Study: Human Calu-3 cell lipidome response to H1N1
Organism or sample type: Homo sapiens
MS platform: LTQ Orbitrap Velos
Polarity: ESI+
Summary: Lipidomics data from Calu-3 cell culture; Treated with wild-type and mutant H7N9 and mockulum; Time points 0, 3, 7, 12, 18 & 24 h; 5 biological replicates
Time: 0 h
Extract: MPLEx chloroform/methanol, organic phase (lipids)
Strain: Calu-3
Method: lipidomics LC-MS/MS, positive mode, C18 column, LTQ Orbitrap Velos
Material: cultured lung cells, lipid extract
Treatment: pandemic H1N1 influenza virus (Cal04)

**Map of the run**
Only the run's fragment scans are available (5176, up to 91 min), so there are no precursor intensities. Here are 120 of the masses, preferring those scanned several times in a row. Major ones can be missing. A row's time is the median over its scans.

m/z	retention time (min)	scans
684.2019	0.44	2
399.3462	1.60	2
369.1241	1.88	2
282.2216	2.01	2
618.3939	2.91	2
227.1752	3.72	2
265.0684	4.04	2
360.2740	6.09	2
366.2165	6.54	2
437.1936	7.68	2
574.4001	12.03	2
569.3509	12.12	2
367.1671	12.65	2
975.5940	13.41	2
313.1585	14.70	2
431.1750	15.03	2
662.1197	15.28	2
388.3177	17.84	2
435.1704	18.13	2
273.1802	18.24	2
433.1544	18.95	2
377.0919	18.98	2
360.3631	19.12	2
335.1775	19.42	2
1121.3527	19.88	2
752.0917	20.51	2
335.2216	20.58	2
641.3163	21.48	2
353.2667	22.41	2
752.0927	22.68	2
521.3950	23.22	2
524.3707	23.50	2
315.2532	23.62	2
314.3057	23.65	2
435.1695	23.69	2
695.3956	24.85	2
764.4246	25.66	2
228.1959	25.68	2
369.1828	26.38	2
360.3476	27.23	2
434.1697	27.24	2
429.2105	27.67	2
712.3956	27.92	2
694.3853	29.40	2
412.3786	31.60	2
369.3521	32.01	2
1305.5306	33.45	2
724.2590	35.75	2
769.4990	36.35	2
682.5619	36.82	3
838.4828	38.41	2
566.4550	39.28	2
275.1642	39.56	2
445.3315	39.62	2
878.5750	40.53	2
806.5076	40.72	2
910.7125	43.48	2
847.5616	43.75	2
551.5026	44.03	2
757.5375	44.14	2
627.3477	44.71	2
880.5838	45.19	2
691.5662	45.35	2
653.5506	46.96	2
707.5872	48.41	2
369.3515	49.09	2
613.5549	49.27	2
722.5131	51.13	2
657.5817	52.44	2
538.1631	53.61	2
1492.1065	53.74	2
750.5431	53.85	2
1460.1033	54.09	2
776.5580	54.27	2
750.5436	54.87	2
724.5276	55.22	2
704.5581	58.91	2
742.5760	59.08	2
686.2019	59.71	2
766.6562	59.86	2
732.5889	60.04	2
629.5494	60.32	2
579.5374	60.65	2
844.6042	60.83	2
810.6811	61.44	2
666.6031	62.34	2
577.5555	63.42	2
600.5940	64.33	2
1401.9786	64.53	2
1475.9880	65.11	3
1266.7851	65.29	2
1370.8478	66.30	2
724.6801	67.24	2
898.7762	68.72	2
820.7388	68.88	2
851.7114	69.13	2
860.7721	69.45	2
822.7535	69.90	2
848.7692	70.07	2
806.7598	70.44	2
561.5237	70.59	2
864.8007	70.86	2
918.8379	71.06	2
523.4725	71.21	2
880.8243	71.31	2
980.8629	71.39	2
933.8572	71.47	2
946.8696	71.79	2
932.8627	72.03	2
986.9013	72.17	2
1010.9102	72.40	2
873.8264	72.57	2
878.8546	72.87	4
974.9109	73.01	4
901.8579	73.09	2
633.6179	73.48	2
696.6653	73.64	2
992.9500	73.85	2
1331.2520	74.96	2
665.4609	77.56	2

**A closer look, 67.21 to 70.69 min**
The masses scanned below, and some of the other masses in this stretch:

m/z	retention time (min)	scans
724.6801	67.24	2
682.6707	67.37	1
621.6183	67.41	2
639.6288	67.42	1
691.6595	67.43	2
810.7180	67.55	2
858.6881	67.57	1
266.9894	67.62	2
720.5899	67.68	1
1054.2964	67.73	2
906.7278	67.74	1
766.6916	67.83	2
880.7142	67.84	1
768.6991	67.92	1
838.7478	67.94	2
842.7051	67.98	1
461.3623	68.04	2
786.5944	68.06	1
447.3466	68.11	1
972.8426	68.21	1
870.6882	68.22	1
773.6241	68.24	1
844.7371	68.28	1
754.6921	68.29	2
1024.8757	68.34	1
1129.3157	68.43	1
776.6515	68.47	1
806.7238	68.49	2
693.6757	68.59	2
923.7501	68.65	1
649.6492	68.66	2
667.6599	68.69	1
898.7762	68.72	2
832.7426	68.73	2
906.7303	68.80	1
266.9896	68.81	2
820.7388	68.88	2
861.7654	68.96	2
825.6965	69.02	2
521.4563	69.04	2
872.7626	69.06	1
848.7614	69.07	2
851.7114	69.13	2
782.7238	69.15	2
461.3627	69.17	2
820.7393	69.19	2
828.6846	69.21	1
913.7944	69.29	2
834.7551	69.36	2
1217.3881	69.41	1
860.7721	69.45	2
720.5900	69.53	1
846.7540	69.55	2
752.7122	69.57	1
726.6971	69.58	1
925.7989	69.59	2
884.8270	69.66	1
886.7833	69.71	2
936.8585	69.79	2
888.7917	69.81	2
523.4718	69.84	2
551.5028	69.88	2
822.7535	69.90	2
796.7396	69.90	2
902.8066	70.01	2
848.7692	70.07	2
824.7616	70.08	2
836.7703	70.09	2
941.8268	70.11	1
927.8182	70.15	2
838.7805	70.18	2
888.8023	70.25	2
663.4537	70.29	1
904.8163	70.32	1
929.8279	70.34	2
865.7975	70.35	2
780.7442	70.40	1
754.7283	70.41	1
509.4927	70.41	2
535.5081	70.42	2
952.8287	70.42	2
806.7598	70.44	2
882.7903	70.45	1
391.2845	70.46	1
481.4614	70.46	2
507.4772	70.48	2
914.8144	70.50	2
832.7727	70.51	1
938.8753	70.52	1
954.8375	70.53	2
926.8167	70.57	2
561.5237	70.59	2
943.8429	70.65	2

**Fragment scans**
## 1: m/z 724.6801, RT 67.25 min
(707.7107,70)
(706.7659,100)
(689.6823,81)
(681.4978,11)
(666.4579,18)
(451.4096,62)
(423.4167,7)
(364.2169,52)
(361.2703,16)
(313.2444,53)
Tentative composition C45H90NO5+. Some main peaks are unassigned, so the spectrum may be mixed.

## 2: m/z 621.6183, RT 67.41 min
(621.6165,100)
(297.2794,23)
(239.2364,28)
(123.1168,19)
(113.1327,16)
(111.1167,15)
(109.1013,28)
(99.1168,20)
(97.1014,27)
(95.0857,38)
Tentative formulas, best first: C41H81O3+, score 0.83. If right, neutral C41H80O3, [M+H]+. Under C41H81O3+: assigned ions: 297.2794 C19H37O2+, 239.2364 C16H31O+, 123.1168 C9H15+, 113.1327 C8H17+, 111.1167 C8H15+, 109.1013 C8H13+, 99.1168 C7H15+, 97.1014 C7H13+, 95.0857 C7H11+.

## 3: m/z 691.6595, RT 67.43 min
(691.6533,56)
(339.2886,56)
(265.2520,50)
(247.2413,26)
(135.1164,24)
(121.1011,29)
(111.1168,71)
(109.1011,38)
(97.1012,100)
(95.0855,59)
Tentative formulas, best first: C45H87O4+, score 0.88. If right, neutral C45H86O4, [M+H]+. Under C45H87O4+: fragment formulas: 339.2886 C21H39O3+, 265.2520 C18H33O+, 247.2413 C18H31+, 135.1164 C10H15+, 121.1011 C9H13+, 111.1168 C8H15+, 109.1011 C8H13+, 97.1012 C7H13+, 95.0855 C7H11+.

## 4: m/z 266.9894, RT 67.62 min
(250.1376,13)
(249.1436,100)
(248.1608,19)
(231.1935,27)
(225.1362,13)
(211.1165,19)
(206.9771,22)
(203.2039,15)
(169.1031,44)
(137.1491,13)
Likely inorganic or metal-containing ion. A better scan would help confirm this. Estimated probability 0.78.

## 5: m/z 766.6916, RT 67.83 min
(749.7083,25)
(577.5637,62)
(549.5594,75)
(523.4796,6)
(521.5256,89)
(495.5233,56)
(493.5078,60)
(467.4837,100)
Composition C47H92NO6+; not identified further. A better scan would help confirm this.

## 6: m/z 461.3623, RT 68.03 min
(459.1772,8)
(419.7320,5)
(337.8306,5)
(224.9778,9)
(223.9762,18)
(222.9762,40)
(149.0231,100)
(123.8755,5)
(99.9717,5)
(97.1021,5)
Tentative composition C29H49O4+. A better scan would help confirm this. Estimated probability 0.70.
Candidates for C29H48O4 [M+H]+, with the chance of each:
1-O-decyl 2-O-undecyl benzene-1,2-dicarboxylate, CCCCCCCCCCCOC(=O)c1ccccc1C(=O)OCCCCCCCCCC: 0.11
other: 0.89
Assigned peaks:
97.1021 = C7H13+
149.0231 = C8H5O3+

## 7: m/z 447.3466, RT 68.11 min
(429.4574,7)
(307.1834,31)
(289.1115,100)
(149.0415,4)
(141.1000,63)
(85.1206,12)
Tentative composition C28H47O4+. This ion alone may not settle the call. Some main peaks are unassigned, so the spectrum may be mixed.

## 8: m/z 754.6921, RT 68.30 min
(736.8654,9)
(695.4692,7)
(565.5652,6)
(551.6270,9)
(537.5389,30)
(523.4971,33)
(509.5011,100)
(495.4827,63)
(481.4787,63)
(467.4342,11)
Composition C46H92NO6+; not identified further. A better scan would help confirm this.

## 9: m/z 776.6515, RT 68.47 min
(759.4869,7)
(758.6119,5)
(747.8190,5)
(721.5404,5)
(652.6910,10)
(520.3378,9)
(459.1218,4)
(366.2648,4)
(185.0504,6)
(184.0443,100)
Tentative composition C44H91NO7P+.

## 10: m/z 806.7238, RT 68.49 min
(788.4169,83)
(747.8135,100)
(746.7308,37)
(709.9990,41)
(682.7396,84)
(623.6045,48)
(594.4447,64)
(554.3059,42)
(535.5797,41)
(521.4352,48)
Tentative composition C50H96NO6+.

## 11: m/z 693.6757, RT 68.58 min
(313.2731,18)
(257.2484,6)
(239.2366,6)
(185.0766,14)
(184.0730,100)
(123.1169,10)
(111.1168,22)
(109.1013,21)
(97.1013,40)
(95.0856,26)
Low-mass fragments fit 123.1169 C9H15+, 111.1168 C8H15+, 109.1013 C8H13+, 97.1013 C7H13+, 95.0856 C7H11+.

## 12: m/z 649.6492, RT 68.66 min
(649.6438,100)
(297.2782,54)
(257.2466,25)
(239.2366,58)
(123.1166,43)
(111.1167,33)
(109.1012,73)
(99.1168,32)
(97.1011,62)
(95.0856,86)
Tentative formulas, best first: C43H85O3+, score 0.86. If right, neutral C43H84O3, [M+H]+. Under C43H85O3+: assigned ions: 297.2782 C19H37O2+, 257.2466 C16H33O2+, 239.2366 C16H31O+, 123.1166 C9H15+, 111.1167 C8H15+, 109.1012 C8H13+, 99.1168 C7H15+, 97.1011 C7H13+, 95.0856 C7H11+.

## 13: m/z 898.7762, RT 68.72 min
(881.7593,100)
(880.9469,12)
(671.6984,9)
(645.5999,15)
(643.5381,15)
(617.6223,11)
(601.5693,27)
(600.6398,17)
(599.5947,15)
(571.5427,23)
Tentative composition C57H102NO6+. What was isolated is the M+2 isotope of that ion.

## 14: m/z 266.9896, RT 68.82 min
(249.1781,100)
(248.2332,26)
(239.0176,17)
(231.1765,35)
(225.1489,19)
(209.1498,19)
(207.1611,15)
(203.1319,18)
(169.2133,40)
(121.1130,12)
Likely inorganic or metal-containing ion. A better scan would help confirm this. Estimated probability 0.78.

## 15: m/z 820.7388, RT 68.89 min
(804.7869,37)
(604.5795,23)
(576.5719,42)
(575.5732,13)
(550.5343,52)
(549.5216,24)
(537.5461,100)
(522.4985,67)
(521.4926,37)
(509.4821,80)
Tentative composition C51H98NO6+. Estimated probability 0.77.
Assigned peaks:
521.4926 = C34H65O3+
549.5216 = C36H69O3+
576.5719 = C38H74NO2+

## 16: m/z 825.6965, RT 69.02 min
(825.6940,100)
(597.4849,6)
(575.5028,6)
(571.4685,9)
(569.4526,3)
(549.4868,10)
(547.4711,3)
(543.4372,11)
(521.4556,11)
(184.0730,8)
Not annotated.

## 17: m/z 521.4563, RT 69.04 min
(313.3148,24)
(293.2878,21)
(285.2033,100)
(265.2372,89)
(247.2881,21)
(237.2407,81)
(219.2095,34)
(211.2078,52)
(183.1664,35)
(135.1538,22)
Tentative composition C33H61O4+.

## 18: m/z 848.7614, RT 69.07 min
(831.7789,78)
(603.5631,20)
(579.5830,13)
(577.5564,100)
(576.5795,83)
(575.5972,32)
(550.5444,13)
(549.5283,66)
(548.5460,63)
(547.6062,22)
Tentative composition C53H100NO6+. What was isolated is the M+2 isotope of that ion.

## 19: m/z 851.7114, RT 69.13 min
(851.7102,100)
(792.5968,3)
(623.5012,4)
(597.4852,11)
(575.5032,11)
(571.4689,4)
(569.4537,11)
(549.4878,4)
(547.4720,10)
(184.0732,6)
Unknown.

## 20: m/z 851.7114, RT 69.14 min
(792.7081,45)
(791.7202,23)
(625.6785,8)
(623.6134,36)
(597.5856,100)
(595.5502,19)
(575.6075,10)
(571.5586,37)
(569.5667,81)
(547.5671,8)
Composition C53H96NaO6+; not identified further. A better scan would help confirm this.

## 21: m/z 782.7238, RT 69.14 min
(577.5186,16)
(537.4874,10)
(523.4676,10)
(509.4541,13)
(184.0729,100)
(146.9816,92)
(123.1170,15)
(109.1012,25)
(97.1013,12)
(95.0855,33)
Low-mass fragments fit 123.1170 C9H15+, 109.1012 C8H13+, 97.1013 C7H13+, 95.0855 C7H11+.

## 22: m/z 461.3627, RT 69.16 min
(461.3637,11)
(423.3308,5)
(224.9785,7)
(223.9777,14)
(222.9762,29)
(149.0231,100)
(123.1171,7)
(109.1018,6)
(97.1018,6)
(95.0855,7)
Tentative formulas, best first: C29H49O4+, score 0.76. Under C29H49O4+: assigned product ions: 149.0231 C8H5O3+, 123.1171 C9H15+, 109.1018 C8H13+, 97.1018 C7H13+, 95.0855 C7H11+.

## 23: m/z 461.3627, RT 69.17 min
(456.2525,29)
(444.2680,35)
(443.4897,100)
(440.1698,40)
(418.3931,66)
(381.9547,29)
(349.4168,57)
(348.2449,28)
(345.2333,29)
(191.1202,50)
Tentative composition C29H49O4+.

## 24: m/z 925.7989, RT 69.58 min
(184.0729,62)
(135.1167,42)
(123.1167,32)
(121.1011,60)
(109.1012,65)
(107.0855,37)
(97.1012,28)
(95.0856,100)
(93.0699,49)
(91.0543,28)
Low-mass fragments fit 135.1167 C10H15+, 123.1167 C9H15+, 121.1011 C9H13+, 109.1012 C8H13+, 107.0855 C8H11+, 97.1012 C7H13+, 95.0856 C7H11+, 93.0699 C7H9+, 91.0543 C7H7+.

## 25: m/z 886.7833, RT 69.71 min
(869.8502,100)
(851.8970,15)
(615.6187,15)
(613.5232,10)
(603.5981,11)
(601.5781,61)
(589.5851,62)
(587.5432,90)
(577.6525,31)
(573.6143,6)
Tentative composition C56H104NO6+. A better scan would help confirm this.

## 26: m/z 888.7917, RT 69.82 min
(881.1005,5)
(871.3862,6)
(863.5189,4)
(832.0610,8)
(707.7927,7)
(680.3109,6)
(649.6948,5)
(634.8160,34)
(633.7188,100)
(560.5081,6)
Tentative composition C56H104NO6+. What was isolated is the M+2 isotope of that ion.

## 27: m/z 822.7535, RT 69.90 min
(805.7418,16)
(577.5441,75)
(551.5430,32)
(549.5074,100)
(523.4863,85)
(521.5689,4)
Tentative composition C51H100NO6+.

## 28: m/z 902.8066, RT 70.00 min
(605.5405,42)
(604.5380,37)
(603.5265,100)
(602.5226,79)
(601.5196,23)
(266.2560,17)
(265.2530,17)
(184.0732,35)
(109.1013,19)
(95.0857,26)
Low-mass fragments fit 109.1013 C8H13+, 95.0857 C7H11+.

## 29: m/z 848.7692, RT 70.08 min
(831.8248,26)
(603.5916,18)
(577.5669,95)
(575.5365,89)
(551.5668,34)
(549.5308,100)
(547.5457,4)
Tentative composition C53H102NO6+.

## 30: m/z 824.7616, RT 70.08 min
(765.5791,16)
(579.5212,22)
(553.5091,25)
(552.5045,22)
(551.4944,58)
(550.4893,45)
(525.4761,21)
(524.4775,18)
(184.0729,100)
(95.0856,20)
Low-mass fragments fit 95.0856 C7H11+.

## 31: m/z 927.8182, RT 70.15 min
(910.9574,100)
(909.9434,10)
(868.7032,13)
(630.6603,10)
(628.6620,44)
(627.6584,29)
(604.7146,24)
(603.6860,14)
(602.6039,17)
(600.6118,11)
Tentative composition C59H108NO6+. What was isolated is the M+1 isotope of that ion.

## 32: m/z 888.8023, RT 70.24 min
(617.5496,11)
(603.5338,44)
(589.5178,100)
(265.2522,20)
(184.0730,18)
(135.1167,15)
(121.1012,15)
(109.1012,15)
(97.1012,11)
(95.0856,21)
triacylglycerol; TG 53:3; C56H102O6; [M+NH4]+.
Assigned peaks:
95.0856 = C7H11+
97.1012 = C7H13+
109.1012 = C8H13+
121.1012 = C9H13+
135.1167 = C10H15+
265.2522 = C18H33O+
589.5178 = C38H69O4+
603.5338 = C39H71O4+
617.5496 = C40H73O4+

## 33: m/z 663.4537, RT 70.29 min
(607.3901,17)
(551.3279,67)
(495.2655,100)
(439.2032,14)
[M+H]+ of C42H63O4P, probably Tris(2,4-di-tert-butylphenyl)phosphate, CC(C)(C)c1ccc(OP(=O)(Oc2ccc(C(C)(C)C)cc2C(C)(C)C)Oc2ccc(C(C)(C)C)cc2C(C)(C)C)c(C(C)(C)C)c1. Estimated probability 0.80. Likely class: Organic phosphoric acids and derivatives.
Candidates for C42H63O4P [M+H]+, with the chance of each:
Tris(2,4-di-tert-butylphenyl)phosphate, CC(C)(C)c1ccc(OP(=O)(Oc2ccc(C(C)(C)C)cc2C(C)(C)C)Oc2ccc(C(C)(C)C)cc2C(C)(C)C)c(C(C)(C)C)c1: 0.80
tris(3,5-ditert-butylphenyl) phosphate, CC(C)(C)c1cc(OP(=O)(Oc2cc(C(C)(C)C)cc(C(C)(C)C)c2)Oc2cc(C(C)(C)C)cc(C(C)(C)C)c2)cc(C(C)(C)C)c1: 0.04
other: 0.16
Assigned peaks:
439.2032 = C26H32O4P+
495.2655 = C30H40O4P+
551.3279 = C34H48O4P+
607.3901 = C38H56O4P+ (C4H8 lost)

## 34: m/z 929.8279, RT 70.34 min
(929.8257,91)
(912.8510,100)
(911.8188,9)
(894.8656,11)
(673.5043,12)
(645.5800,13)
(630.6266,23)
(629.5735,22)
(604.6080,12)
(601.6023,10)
Tentative composition C58H109N2O6+. This ion alone may not settle the call.

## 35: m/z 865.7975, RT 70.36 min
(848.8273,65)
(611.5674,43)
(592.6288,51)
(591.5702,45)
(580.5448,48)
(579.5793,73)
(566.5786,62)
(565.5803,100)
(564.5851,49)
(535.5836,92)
Tentative composition C53H105N2O6+. This ion alone may not settle the call.

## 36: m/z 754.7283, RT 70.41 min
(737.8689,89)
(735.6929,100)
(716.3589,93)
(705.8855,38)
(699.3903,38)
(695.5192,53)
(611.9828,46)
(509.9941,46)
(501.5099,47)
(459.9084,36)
Tentative composition C47H96NO5+. A better scan would help confirm this.

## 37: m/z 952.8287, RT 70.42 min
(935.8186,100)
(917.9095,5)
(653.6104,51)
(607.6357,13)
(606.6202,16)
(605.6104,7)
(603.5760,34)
Composition C61H110NO6+; not identified further. A better scan would help confirm this.

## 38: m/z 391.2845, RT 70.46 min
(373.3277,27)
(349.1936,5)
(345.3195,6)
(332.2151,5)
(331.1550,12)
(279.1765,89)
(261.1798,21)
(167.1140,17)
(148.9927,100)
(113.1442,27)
Tentative composition C24H39O4+. A better scan would help confirm this. Some main peaks are unassigned, so the spectrum may be mixed.

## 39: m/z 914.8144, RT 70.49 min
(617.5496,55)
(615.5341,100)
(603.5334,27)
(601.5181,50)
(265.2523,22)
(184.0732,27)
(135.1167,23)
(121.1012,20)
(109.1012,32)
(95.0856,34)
triacylglycerol; TG 55:4; C58H104O6; [M+NH4]+.
Assigned peaks:
95.0856 = C7H11+
109.1012 = C8H13+
121.1012 = C9H13+
135.1167 = C10H15+
265.2523 = C18H33O+
601.5181 = C39H69O4+
603.5334 = C39H71O4+
615.5341 = C40H71O4+
617.5496 = C40H73O4+

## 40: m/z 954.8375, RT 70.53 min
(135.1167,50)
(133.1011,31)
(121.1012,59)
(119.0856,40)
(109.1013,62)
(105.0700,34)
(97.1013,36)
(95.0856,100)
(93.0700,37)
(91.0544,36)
Tentative composition C61H110NO6+.

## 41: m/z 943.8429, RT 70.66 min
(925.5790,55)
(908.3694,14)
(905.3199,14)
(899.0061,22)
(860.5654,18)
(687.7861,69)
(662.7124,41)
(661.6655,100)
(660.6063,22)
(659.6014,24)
Tentative composition C59H111N2O6+. This ion alone may not settle the call.

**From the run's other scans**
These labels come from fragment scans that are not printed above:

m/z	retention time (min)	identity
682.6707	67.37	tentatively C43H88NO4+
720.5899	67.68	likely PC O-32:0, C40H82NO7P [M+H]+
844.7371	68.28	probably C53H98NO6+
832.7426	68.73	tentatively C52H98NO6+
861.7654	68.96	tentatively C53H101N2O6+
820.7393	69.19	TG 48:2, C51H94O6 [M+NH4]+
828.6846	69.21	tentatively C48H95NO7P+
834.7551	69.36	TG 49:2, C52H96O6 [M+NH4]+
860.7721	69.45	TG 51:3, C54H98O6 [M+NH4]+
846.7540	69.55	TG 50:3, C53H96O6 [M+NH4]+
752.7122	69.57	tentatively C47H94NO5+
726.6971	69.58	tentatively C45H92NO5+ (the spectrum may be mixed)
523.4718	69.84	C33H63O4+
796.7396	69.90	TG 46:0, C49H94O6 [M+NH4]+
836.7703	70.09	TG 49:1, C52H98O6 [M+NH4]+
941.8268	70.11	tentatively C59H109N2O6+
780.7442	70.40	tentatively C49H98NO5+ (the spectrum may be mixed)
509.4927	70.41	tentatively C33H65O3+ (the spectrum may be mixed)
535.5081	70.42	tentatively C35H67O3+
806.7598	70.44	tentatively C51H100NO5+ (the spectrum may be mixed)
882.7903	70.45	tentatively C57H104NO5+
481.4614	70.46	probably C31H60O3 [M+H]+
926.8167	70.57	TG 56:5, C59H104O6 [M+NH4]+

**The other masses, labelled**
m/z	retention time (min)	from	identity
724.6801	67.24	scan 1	tentatively C45H90NO5+ (the spectrum may be mixed)
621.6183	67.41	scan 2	not assigned
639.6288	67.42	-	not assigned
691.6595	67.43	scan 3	not assigned
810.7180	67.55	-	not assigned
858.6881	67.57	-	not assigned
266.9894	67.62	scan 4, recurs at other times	probably an inorganic or metal-containing ion (perhaps background, or a peak's tail)
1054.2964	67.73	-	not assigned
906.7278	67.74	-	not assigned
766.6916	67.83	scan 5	probably C47H92NO6+
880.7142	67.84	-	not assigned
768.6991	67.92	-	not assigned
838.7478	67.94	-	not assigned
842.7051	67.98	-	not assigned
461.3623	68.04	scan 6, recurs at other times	tentatively C29H49O4+ (perhaps background, or a peak's tail)
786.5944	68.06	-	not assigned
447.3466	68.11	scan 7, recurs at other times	tentatively C28H47O4+ (the spectrum may be mixed) (perhaps background, or a peak's tail)
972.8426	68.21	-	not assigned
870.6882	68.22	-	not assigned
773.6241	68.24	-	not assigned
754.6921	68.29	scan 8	probably C46H92NO6+
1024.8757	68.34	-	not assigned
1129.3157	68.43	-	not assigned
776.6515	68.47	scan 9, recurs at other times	tentatively C44H91NO7P+ (perhaps background, or a peak's tail)
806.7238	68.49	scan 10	tentatively C50H96NO6+
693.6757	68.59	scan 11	not assigned
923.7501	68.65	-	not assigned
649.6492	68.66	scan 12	not assigned
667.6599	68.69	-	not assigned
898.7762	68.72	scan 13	perhaps an isotope peak of C57H102NO6+
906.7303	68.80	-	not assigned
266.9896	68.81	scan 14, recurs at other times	probably an inorganic or metal-containing ion (perhaps background, or a peak's tail)
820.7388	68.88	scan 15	tentatively C51H98NO6+
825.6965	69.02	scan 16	not assigned
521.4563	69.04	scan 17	tentatively C33H61O4+
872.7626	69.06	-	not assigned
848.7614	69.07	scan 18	perhaps an isotope peak of C53H100NO6+
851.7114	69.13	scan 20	probably C53H96NaO6+
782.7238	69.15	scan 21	not assigned
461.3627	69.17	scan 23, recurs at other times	tentatively C29H49O4+ (perhaps background, or a peak's tail)
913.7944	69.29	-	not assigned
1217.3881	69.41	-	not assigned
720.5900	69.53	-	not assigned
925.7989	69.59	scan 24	not assigned
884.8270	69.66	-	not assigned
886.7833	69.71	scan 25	tentatively C56H104NO6+
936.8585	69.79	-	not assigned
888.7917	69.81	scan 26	perhaps an isotope peak of C56H104NO6+
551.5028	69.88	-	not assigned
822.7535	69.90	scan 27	tentatively C51H100NO6+
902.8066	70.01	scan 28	not assigned
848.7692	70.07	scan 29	tentatively C53H102NO6+
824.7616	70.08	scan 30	not assigned
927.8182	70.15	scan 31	perhaps an isotope peak of C59H108NO6+
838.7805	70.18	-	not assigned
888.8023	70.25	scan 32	TG 53:3, C56H102O6 [M+NH4]+
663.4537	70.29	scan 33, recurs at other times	likely Tris(2,4-di-tert-butylphenyl)phosphate, C42H63O4P [M+H]+, usually a lab contaminant (perhaps background, or a peak's tail)
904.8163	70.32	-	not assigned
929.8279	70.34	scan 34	tentatively C58H109N2O6+
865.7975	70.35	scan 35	tentatively C53H105N2O6+
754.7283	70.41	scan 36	tentatively C47H96NO5+
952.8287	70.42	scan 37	probably C61H110NO6+
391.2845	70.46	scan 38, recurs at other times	tentatively C24H39O4+ (the spectrum may be mixed) (perhaps background, or a peak's tail)
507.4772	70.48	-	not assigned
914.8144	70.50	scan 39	TG 55:4, C58H104O6 [M+NH4]+
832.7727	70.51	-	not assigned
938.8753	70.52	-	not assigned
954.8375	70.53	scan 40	perhaps an isotope peak of C61H110NO6+
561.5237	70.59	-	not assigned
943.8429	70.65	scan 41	tentatively C59H111N2O6+